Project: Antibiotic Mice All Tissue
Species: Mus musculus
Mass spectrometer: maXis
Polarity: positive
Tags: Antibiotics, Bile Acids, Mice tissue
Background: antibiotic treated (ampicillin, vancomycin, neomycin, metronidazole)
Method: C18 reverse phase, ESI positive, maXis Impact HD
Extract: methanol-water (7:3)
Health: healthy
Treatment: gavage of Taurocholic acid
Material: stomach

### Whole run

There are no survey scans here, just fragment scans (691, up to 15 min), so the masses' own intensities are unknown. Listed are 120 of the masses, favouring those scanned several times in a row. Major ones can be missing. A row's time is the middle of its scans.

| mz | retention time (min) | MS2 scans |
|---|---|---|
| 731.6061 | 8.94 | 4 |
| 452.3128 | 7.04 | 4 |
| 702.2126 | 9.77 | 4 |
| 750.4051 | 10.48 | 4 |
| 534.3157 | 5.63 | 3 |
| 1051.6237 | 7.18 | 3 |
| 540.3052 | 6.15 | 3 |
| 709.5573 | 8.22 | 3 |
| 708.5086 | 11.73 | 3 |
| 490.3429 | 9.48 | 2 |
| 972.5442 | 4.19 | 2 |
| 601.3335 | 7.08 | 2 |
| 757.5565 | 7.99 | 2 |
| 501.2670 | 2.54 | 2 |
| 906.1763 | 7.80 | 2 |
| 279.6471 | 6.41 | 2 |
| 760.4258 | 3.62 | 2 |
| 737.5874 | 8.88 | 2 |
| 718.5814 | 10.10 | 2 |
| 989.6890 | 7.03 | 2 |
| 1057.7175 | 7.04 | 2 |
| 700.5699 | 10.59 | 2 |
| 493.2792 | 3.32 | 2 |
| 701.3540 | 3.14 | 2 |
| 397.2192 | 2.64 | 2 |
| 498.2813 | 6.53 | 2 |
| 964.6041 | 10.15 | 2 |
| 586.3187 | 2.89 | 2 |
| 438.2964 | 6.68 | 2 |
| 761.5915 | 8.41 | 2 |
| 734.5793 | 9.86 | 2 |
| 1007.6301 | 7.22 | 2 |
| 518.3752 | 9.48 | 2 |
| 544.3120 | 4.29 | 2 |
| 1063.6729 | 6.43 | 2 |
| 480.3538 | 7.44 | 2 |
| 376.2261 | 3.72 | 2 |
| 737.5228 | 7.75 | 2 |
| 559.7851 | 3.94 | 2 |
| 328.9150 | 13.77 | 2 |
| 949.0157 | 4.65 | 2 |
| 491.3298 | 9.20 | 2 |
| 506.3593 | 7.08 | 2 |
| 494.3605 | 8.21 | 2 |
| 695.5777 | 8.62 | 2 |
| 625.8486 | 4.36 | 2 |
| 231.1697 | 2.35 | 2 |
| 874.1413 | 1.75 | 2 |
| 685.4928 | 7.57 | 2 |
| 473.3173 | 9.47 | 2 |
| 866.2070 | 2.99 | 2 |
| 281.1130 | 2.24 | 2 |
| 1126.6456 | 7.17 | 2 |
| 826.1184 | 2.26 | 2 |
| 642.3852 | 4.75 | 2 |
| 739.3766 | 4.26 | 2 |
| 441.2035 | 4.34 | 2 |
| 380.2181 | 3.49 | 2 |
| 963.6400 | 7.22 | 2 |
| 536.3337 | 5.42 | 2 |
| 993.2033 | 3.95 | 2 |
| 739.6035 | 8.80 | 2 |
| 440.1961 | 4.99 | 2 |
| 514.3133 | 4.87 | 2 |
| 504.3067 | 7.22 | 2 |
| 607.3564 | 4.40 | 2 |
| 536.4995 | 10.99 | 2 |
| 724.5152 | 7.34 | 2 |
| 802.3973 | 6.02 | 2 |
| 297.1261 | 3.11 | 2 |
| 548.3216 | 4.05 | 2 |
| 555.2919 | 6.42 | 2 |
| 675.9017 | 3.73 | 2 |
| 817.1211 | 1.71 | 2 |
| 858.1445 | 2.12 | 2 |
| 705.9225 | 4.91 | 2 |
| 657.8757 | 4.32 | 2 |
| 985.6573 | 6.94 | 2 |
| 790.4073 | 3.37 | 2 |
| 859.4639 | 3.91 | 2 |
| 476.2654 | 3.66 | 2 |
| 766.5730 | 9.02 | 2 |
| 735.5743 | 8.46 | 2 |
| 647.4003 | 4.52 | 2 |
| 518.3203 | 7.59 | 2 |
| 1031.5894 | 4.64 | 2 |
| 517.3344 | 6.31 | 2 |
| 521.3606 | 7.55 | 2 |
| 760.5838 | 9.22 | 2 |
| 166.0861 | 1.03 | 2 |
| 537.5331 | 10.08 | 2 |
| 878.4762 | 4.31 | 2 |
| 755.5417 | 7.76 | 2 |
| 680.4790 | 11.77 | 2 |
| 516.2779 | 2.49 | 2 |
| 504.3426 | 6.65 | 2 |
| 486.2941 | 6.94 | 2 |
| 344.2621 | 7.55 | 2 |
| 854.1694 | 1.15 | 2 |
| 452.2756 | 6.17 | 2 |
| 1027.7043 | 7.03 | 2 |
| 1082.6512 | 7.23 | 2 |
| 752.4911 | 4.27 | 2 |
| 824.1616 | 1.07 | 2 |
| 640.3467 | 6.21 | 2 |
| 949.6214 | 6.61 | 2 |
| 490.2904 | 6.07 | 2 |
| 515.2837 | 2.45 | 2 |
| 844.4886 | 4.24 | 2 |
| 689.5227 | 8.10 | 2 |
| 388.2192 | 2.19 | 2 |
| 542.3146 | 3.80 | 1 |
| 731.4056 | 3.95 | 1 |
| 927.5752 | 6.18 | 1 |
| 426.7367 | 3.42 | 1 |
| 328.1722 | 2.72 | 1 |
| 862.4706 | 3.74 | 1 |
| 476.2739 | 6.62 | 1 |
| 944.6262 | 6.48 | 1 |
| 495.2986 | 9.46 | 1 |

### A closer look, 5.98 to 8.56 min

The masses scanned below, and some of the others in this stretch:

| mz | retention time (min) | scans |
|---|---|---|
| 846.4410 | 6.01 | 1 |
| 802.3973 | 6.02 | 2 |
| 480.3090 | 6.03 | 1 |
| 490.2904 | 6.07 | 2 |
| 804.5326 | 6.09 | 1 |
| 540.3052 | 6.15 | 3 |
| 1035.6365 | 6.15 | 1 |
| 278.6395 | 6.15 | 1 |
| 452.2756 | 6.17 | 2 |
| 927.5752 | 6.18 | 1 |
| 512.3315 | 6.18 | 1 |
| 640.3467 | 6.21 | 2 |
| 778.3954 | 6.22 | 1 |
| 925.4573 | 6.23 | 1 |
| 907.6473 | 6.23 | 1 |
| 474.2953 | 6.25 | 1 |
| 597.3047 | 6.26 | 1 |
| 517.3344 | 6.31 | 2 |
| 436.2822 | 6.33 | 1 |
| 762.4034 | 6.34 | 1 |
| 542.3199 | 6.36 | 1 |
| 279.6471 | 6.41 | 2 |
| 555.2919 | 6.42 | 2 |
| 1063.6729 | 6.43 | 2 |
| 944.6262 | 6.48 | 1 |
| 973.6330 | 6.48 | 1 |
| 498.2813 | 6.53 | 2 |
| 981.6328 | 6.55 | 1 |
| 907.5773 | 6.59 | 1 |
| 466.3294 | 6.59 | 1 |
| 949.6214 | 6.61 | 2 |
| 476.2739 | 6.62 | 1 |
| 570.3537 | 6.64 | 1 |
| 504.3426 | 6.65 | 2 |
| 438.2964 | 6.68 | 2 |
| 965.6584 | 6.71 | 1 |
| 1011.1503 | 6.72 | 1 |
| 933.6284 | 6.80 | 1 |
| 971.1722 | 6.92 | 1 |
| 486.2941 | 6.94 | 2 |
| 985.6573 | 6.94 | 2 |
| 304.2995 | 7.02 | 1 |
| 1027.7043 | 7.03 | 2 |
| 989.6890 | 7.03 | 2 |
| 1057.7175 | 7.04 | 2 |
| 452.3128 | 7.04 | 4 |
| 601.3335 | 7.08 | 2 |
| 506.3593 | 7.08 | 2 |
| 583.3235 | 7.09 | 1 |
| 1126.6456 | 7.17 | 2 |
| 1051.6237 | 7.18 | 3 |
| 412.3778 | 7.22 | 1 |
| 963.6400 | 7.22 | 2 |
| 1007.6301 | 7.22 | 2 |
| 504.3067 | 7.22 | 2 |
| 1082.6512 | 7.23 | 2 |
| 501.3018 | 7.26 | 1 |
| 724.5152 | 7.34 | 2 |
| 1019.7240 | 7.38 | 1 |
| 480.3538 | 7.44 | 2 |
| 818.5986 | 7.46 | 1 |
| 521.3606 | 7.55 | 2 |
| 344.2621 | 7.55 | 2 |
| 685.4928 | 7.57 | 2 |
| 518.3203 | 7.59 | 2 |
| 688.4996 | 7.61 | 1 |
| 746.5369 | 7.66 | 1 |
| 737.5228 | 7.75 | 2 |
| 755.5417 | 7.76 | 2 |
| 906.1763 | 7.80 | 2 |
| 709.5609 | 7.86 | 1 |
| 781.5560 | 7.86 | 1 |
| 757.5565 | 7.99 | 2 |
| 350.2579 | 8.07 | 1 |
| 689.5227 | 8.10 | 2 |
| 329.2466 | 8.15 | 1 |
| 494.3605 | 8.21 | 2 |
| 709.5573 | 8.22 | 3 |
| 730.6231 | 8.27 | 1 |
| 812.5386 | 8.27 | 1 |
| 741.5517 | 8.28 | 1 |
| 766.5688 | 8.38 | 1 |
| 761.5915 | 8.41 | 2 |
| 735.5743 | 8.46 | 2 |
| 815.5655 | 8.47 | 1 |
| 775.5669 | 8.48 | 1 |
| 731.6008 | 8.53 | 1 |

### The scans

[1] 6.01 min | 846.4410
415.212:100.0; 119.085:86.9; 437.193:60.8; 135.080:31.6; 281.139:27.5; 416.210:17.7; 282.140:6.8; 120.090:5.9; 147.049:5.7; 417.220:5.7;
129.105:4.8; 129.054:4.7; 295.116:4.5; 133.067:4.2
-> Tentative composition C48H64NO12+. Another ion of the same compound would help confirm this. (p = 0.73).
Peak formulas, by exact mass: 119.085 = C9H11+; 129.054 = C6H9O3+; 135.080 = C9H11O+; 281.139 = C15H21O5+; 295.116 = C15H19O6+; 415.212 = C24H31O6+; 416.210 = C16H34NO11+; 417.220 = C31H29O+; 437.193 = C26H29O6+

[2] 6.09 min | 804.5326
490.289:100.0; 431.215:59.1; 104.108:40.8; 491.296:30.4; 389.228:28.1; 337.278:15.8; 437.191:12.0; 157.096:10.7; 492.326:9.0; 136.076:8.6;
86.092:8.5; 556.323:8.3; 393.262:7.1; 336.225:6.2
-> Low-mass fragments fit 136.076 C8H10NO+, 104.108 C5H14NO+. Possible markers: 104.108 (choline).

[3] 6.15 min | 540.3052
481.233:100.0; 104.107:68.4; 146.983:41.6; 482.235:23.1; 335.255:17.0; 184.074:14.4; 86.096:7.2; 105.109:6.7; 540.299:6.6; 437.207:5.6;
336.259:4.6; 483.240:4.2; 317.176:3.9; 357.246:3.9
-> Ion C26H48NNaO7P+, likely [M+Na]+ of C26H48NO7P; structure open. (p = 0.96).
Peak formulas, by exact mass: 86.096 = C5H12N+; 104.107 = C5H14NO+; 437.207 = C21H35NaO6P+; 481.233 = C23H39NaO7P+ (loss of C3H9N); 540.299 = C26H48NNaO7P+ (precursor)

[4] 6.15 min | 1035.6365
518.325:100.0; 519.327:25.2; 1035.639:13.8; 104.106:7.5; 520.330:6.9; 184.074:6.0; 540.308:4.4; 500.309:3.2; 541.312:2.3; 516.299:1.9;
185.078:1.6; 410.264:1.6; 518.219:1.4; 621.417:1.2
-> Elutes with scan 3, and together they fit one molecule, C26H48NO7P, as [M+Na]+ there and [2M+H]+ here. That would make the ion C52H97N2O14P2+.
Peak formulas, by exact mass: 104.106 = C5H14NO+; 184.074 = C5H15NO4P+; 1035.639 = C52H97N2O14P2+ (precursor)

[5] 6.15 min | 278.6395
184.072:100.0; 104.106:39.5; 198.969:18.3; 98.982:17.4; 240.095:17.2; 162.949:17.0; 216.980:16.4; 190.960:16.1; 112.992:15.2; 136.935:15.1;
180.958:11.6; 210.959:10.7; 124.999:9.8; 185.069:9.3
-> No confident match or formula.

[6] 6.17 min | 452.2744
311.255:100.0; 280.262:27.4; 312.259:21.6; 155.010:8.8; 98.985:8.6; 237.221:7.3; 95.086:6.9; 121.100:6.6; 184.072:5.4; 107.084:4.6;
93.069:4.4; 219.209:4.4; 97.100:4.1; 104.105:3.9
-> Ion formula C21H43NO7P+; adduct and structure open. (p = 1.00). Class: Glycerophospholipids.
Peak formulas, by exact mass: 93.069 = C7H9+; 95.086 = C7H11+; 98.985 = H4O4P+; 107.084 = C8H11+; 121.100 = C9H13+; 155.010 = C3H8O5P+; 184.072 = C5H15NO4P+; 219.209 = C16H27+; 237.221 = C16H29O+; 280.262 = C18H34NO+; 311.255 = C19H35O3+

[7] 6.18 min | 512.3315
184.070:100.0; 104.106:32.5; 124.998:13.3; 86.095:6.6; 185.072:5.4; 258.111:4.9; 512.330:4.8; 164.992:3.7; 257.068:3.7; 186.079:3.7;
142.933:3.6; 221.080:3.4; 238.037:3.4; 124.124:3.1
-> Ion formula C24H51NO8P+; adduct and structure open. A better scan would help confirm this.

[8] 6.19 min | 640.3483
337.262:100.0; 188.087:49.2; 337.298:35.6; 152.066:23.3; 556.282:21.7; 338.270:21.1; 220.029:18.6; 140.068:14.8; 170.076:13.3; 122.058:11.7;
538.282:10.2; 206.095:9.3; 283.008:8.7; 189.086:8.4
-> Ion C29H55NO12P+, likely [M+H]+ of C29H54NO12P; structure open. (p = 0.71). Class: Glycerophospholipids. A better scan would help confirm this.
Peak formulas, by exact mass: 337.262 = C20H35NO3+•; 338.270 = C20H36NO3+; 556.282 = C28H45O9P+•
Candidates for C29H54NO12P [M+H]+, with the chance of each: 0.17 Hexosyl LPE 18:2, CCCCCC=CCC=CCCCCCCCC(=O)OC(CO)COP(=O)(O)OCCNC1OC(CO)C(O)C(O)C1O; 0.13 CCCCCC=CCC=CCCCCCCCC(=O)OCC(O)COP(=O)(O)OCCNCC1(O)OCC(O)C(O)C1O; 0.12 CCCCCC=CCC=CCCCCCCCC(=O)OC(CO)COP(=O)(O)OCCNCC1(O)OCC(O)C(O)C1O; 0.58 other

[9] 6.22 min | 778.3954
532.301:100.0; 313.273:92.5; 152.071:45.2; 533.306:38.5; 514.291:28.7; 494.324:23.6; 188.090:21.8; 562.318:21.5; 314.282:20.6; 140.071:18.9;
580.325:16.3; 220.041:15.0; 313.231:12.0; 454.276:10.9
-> Low-mass fragments fit 152.071 C8H10NO2+, 140.071 C7H10NO2+.

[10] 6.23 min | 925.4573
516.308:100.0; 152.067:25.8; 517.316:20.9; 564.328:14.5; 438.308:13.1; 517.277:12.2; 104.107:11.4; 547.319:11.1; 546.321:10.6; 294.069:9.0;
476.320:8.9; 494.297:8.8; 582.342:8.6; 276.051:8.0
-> Low-mass fragments fit 104.107 C5H14NO+.

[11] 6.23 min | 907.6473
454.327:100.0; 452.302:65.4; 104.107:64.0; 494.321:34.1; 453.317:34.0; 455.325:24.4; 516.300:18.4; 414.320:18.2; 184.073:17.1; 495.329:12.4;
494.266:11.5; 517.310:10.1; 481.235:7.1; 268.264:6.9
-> Tentative composition C44H97N2O12P2+. A better scan would help confirm this. (p = 0.77).
Peak formulas, by exact mass: 104.107 = C5H14NO+; 184.073 = C5H15NO4P+; 268.264 = C17H34NO+; 414.320 = C23H44NO5+; 454.327 = C22H49NO6P+

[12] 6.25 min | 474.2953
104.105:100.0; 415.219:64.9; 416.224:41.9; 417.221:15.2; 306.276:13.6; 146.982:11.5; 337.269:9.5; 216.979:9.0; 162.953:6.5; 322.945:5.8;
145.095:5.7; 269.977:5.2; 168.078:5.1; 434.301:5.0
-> Ion formula C22H46NNaO6P+; adduct and structure open. Much of the strong signal is not assigned to this ion.

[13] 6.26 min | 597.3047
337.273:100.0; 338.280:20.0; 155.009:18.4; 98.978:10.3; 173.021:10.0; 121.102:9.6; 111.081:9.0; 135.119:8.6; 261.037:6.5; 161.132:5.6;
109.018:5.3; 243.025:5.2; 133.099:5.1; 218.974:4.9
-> A weak lead: LPI 18:2, C27H49O12P, [M+H]+. (p = 0.61).
Peak formulas, by exact mass: 111.081 = C7H11O+; 121.102 = C9H13+; 155.009 = C3H8O5P+; 161.132 = C12H17+; 173.021 = C3H10O6P+; 243.025 = C6H12O8P+; 337.273 = C21H37O3+

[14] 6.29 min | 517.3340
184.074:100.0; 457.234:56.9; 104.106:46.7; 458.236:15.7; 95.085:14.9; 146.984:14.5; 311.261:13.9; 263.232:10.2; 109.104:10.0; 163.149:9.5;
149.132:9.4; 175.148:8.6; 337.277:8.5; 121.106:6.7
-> Low-mass fragments fit 163.149 C12H19+, 149.132 C11H17+, 104.106 C5H14NO+, 95.085 C7H11+. Possible markers: 104.106 (choline).

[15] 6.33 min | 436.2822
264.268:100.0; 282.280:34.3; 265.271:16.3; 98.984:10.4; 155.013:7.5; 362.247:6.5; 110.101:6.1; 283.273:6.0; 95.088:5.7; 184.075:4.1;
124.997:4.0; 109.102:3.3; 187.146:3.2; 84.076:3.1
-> A weak lead: LPE O-16:2, C21H42NO6P, [M+H]+. A better scan would help confirm this. (p = 0.63).
Peak formulas, by exact mass: 98.984 = H4O4P+; 184.075 = C12H10NO+; 264.268 = C18H34N+; 282.280 = C18H36NO+; 362.247 = C18H37NO4P+ (loss of C3H6O2)

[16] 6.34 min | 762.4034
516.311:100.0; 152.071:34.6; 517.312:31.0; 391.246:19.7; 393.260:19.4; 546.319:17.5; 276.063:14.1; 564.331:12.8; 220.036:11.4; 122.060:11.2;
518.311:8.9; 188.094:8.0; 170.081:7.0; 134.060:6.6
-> Low-mass fragments fit 152.071 C8H10NO2+.

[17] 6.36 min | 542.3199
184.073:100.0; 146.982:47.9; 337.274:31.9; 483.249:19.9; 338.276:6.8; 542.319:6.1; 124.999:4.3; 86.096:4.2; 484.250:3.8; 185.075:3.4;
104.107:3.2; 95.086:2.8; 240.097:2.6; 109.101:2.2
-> Tentative composition C26H50NNaO7P+. (p = 0.87). Class: Glycerophospholipids.
Peak formulas, by exact mass: 86.096 = C5H12N+; 146.982 = C2H5NaO4P+; 337.274 = C21H37O3+; 483.249 = C23H41NaO7P+ (loss of C3H9N); 542.319 = C26H50NNaO7P+ (precursor)

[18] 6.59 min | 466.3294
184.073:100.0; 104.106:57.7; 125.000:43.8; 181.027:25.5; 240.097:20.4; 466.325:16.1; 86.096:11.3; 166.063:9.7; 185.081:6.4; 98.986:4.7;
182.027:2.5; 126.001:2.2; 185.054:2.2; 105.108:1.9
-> Ion C23H49NO6P+, likely [M+H]+ of C23H48NO6P; structure open. (p = 0.98). Class: Glycerophospholipids.
Peak formulas, by exact mass: 86.096 = C5H12N+; 104.106 = C5H14NO+; 125.000 = C2H6O4P+; 166.063 = C5H13NO3P+; 184.073 = C5H15NO4P+; 466.325 = C23H49NO6P+ (precursor)

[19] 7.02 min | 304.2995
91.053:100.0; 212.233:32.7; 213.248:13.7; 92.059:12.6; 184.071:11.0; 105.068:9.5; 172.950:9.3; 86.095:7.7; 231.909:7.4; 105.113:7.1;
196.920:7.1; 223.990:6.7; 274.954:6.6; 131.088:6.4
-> Ion formula C21H38N+; adduct and structure open. (p = 0.99). Class: Benzene and substituted derivatives.
Peak formulas, by exact mass: 91.053 = C7H7+

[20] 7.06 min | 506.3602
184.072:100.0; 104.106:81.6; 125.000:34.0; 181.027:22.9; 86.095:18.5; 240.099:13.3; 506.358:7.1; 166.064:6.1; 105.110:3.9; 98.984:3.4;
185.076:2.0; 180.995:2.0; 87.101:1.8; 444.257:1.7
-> Ion formula C26H53NO6P+; adduct and structure open. (p = 1.00). Class: Glycerophospholipids.
Peak formulas, by exact mass: 104.106 = C5H14NO+; 125.000 = C2H6O4P+; 181.027 = C5H10O5P+; 184.072 = C5H15NO4P+; 240.099 = C8H19NO5P+; 506.358 = C26H53NO6P+ (precursor)

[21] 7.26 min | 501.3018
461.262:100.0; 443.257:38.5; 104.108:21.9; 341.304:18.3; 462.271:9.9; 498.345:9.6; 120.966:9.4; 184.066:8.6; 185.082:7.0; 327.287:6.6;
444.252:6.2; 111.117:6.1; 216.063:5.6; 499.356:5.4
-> Low-mass fragments fit 111.117 C8H15+, 104.108 C5H14NO+. Possible markers: 104.108 (choline).

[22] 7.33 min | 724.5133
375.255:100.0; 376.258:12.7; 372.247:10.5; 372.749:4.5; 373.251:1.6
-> Candidate ion formulas, none certain: C37H75NO10P+, score 0.10.

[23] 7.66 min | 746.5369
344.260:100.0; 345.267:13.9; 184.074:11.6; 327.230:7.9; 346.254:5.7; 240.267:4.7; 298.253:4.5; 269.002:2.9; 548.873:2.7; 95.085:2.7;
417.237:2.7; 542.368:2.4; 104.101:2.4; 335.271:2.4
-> Candidate ion formulas, none certain: C40H76NO11+, score 0.10.

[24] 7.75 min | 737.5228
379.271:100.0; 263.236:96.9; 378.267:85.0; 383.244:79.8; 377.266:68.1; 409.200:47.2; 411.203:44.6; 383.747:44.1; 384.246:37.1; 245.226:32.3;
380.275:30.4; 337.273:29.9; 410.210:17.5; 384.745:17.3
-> A weak lead: SM 36:6;O3, C41H73N2O7P, [M+H]+. A better scan would help confirm this. (p = 0.58).
Peak formulas, by exact mass: 245.226 = C18H29+; 263.236 = C18H31O+; 337.273 = C21H37O3+; 409.200 = C21H32NO5P+•; 410.210 = C21H33NO5P+; 411.203 = C20H32N2O5P+

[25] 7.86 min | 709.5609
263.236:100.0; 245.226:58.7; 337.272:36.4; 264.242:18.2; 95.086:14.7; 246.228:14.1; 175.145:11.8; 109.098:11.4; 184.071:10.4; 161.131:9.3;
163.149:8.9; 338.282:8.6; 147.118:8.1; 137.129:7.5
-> Ion formula C42H77O8+; adduct and structure open. (p = 1.00).
Peak formulas, by exact mass: 95.086 = C7H11+; 147.118 = C11H15+; 161.131 = C12H17+; 245.226 = C18H29+; 263.236 = C18H31O+; 337.272 = C21H37O3+

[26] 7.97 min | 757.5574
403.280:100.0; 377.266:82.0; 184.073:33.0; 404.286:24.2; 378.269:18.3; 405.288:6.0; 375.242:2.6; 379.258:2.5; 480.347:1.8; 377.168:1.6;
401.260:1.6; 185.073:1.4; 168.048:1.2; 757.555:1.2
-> Tentative composition C42H79NO8P+. The selected precursor is its M+1 isotope peak. (p = 0.68)

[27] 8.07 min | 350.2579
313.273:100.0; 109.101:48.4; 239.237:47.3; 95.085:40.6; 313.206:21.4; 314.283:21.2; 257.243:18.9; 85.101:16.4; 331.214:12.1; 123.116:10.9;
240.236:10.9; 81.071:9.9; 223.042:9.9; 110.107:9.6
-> Losses from the precursor: HCl to 314.283. Low-mass fragments fit 109.101 C8H13+, 85.101 C6H13+.

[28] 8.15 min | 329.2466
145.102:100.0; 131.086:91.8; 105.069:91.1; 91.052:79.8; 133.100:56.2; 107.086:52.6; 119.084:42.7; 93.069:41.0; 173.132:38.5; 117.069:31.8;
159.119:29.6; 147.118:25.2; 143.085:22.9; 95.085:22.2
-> A weak lead: FA 22:6, C22H32O2, [M+H]+. (p = 0.56).
Peak formulas, by exact mass: 93.069 = C7H9+; 95.085 = C7H11+; 105.069 = C8H9+; 107.086 = C8H11+; 117.069 = C9H9+; 131.086 = C10H11+; 143.085 = C11H11+; 145.102 = C11H13+; 173.132 = C13H17+

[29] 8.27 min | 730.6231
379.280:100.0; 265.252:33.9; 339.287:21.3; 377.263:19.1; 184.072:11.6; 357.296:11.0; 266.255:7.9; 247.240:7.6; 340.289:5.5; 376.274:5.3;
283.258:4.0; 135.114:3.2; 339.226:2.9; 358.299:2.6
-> Tentative composition C42H84NO8+. Another ion of the same compound would help confirm this. Much of the strong signal is not assigned to this ion.

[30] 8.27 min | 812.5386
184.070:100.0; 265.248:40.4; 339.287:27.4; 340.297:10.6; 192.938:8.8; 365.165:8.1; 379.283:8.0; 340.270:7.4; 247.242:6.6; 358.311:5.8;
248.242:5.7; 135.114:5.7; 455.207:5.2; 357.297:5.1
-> Tentative composition C44H79NO10P+.

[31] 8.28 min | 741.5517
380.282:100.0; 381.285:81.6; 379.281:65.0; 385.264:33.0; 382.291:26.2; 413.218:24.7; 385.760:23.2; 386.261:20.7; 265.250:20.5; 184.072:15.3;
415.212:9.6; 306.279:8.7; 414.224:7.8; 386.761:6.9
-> Tentative composition C41H78N2O7P+. Another ion of the same compound would help confirm this. (p = 0.66).
Peak formulas, by exact mass: 184.072 = C5H15NO4P+; 265.250 = C18H33O+; 306.279 = C20H36NO+; 413.218 = C20H34N2O5P+

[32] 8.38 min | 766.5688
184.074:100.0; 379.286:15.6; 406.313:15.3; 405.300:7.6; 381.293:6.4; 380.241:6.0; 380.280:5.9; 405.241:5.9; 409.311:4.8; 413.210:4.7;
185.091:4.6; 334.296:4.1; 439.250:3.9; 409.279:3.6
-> ether phosphatidylcholine; PC O-36:5; C44H80NO7P; [M+H]+. Sum composition; the individual chains are not resolved.
Peak formulas, by exact mass: 184.074 = C5H15NO4P+; 334.296 = C18H40NO4+; 380.280 = C22H38NO4+; 405.300 = C25H41O4+; 409.311 = C28H41O2+

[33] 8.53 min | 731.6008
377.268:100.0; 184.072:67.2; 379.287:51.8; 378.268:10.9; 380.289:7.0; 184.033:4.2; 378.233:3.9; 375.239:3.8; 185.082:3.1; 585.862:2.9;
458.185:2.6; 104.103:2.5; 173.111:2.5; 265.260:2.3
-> Fragments are those of a sphingomyelin. Mass fits SM 36:1;O2, C41H83N2O6P, as [M+H]+.
Peak formulas, by exact mass: 184.072 = C5H15NO4P+

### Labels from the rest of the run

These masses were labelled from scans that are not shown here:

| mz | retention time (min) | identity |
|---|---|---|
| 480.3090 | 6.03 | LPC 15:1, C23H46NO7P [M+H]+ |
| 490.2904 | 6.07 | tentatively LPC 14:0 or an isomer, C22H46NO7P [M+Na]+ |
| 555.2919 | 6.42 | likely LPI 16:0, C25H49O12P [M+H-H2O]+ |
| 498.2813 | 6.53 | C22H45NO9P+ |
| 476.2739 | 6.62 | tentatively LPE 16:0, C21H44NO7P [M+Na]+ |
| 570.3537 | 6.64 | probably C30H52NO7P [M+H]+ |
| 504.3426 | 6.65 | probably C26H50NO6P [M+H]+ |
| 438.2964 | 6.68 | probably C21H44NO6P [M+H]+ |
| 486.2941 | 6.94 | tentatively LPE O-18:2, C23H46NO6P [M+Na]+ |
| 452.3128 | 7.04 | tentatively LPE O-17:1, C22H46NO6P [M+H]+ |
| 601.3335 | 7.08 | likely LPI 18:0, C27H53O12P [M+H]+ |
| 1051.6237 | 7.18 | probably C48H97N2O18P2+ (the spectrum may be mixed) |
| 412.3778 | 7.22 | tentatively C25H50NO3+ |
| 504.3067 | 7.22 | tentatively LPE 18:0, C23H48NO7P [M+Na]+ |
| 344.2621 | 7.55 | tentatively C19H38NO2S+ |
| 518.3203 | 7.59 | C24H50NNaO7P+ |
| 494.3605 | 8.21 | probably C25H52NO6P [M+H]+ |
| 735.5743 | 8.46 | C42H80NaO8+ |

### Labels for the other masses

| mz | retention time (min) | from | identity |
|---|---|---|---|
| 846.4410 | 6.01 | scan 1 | tentatively C48H64NO12+ |
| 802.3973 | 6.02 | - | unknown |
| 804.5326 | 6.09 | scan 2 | unknown |
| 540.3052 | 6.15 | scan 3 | probably C26H48NO7P [M+Na]+ |
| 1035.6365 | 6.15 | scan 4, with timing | probably [2M+H]+ of the molecule that gives 540.3052 (C26H48NO7P) |
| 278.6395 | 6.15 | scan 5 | unknown |
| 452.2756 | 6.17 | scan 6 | C21H43NO7P+ |
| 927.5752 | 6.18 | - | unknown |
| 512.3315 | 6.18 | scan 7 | probably C24H51NO8P+ |
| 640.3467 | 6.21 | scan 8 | probably C29H54NO12P [M+H]+ |
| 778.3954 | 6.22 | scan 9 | unknown |
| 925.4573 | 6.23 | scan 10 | unknown |
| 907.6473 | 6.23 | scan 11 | tentatively C44H97N2O12P2+ |
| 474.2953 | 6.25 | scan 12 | probably C22H46NNaO6P+ (the spectrum may be mixed) |
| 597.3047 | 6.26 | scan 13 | tentatively LPI 18:2, C27H49O12P [M+H]+ |
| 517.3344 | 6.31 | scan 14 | unknown |
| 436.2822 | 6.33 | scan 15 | tentatively LPE O-16:2, C21H42NO6P [M+H]+ |
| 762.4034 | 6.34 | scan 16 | unknown |
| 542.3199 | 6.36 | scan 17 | tentatively C26H50NNaO7P+ |
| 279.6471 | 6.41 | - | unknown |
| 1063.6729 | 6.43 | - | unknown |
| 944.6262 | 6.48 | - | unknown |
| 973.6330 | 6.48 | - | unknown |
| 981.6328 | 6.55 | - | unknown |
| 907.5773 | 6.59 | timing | probably [2M+H]+ of the molecule that gives 476.2739 (tentatively LPE 16:0) |
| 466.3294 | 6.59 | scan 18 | probably C23H48NO6P [M+H]+ |
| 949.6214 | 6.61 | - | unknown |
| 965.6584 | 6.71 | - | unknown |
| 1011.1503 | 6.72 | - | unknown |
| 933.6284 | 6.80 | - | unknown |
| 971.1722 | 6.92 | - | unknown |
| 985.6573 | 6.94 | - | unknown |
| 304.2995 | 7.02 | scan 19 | C21H38N+ |
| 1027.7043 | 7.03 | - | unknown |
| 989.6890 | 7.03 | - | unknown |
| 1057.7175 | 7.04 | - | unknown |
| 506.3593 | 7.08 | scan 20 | C26H53NO6P+ |
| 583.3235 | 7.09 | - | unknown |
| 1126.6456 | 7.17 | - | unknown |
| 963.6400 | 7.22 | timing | probably [2M+H]+ of the molecule that gives 504.3067 (tentatively LPE 18:0) |
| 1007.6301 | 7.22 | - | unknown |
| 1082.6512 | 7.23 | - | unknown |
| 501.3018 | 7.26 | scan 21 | unknown |
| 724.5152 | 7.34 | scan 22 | unknown |
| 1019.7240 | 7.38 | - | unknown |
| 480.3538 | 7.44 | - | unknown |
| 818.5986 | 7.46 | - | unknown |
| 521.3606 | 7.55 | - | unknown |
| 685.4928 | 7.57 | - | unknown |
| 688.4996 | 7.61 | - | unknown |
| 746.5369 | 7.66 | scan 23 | unknown |
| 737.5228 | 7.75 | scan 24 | tentatively SM 36:6;O3, C41H73N2O7P [M+H]+ |
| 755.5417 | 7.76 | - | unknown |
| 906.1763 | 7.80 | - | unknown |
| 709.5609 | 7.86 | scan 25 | C42H77O8+ |
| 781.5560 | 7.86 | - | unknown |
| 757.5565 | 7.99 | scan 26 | perhaps an isotope peak of C42H79NO8P+ |
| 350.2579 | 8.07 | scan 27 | unknown |
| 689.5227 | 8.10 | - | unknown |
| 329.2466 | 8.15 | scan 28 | tentatively FA 22:6, C22H32O2 [M+H]+ |
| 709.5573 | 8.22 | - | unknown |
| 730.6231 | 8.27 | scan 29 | tentatively C42H84NO8+ (the spectrum may be mixed) |
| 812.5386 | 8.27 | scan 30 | tentatively C44H79NO10P+ |
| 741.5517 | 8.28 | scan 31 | tentatively C41H78N2O7P+ |
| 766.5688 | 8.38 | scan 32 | PC O-36:5, C44H80NO7P [M+H]+ |
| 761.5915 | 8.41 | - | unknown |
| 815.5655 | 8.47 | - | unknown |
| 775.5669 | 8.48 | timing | probably [M+2Na-H]+ of the molecule that gives 731.6008 (SM 36:1;O2) |
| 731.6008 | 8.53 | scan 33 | SM 36:1;O2, C41H83N2O6P [M+H]+ |

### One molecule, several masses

- At 6.15 min, 2 masses probably come from one molecule, C26H48NO7P: 540.3052 [M+Na]+ and 1035.6365 [2M+H]+.
- At 6.62 min, 2 masses probably come from one molecule, tentatively LPE 16:0 (C21H44NO7P): 476.2739 [M+Na]+ and 907.5773 [2M+H]+.
- At 7.22 min, 2 masses probably come from one molecule, tentatively LPE 18:0 (C23H48NO7P): 504.3067 [M+Na]+ and 963.6400 [2M+H]+.
- At 8.53 min, 2 masses probably come from one molecule, SM 36:1;O2 (C41H83N2O6P): 731.6008 [M+H]+ and 775.5669 [M+2Na-H]+.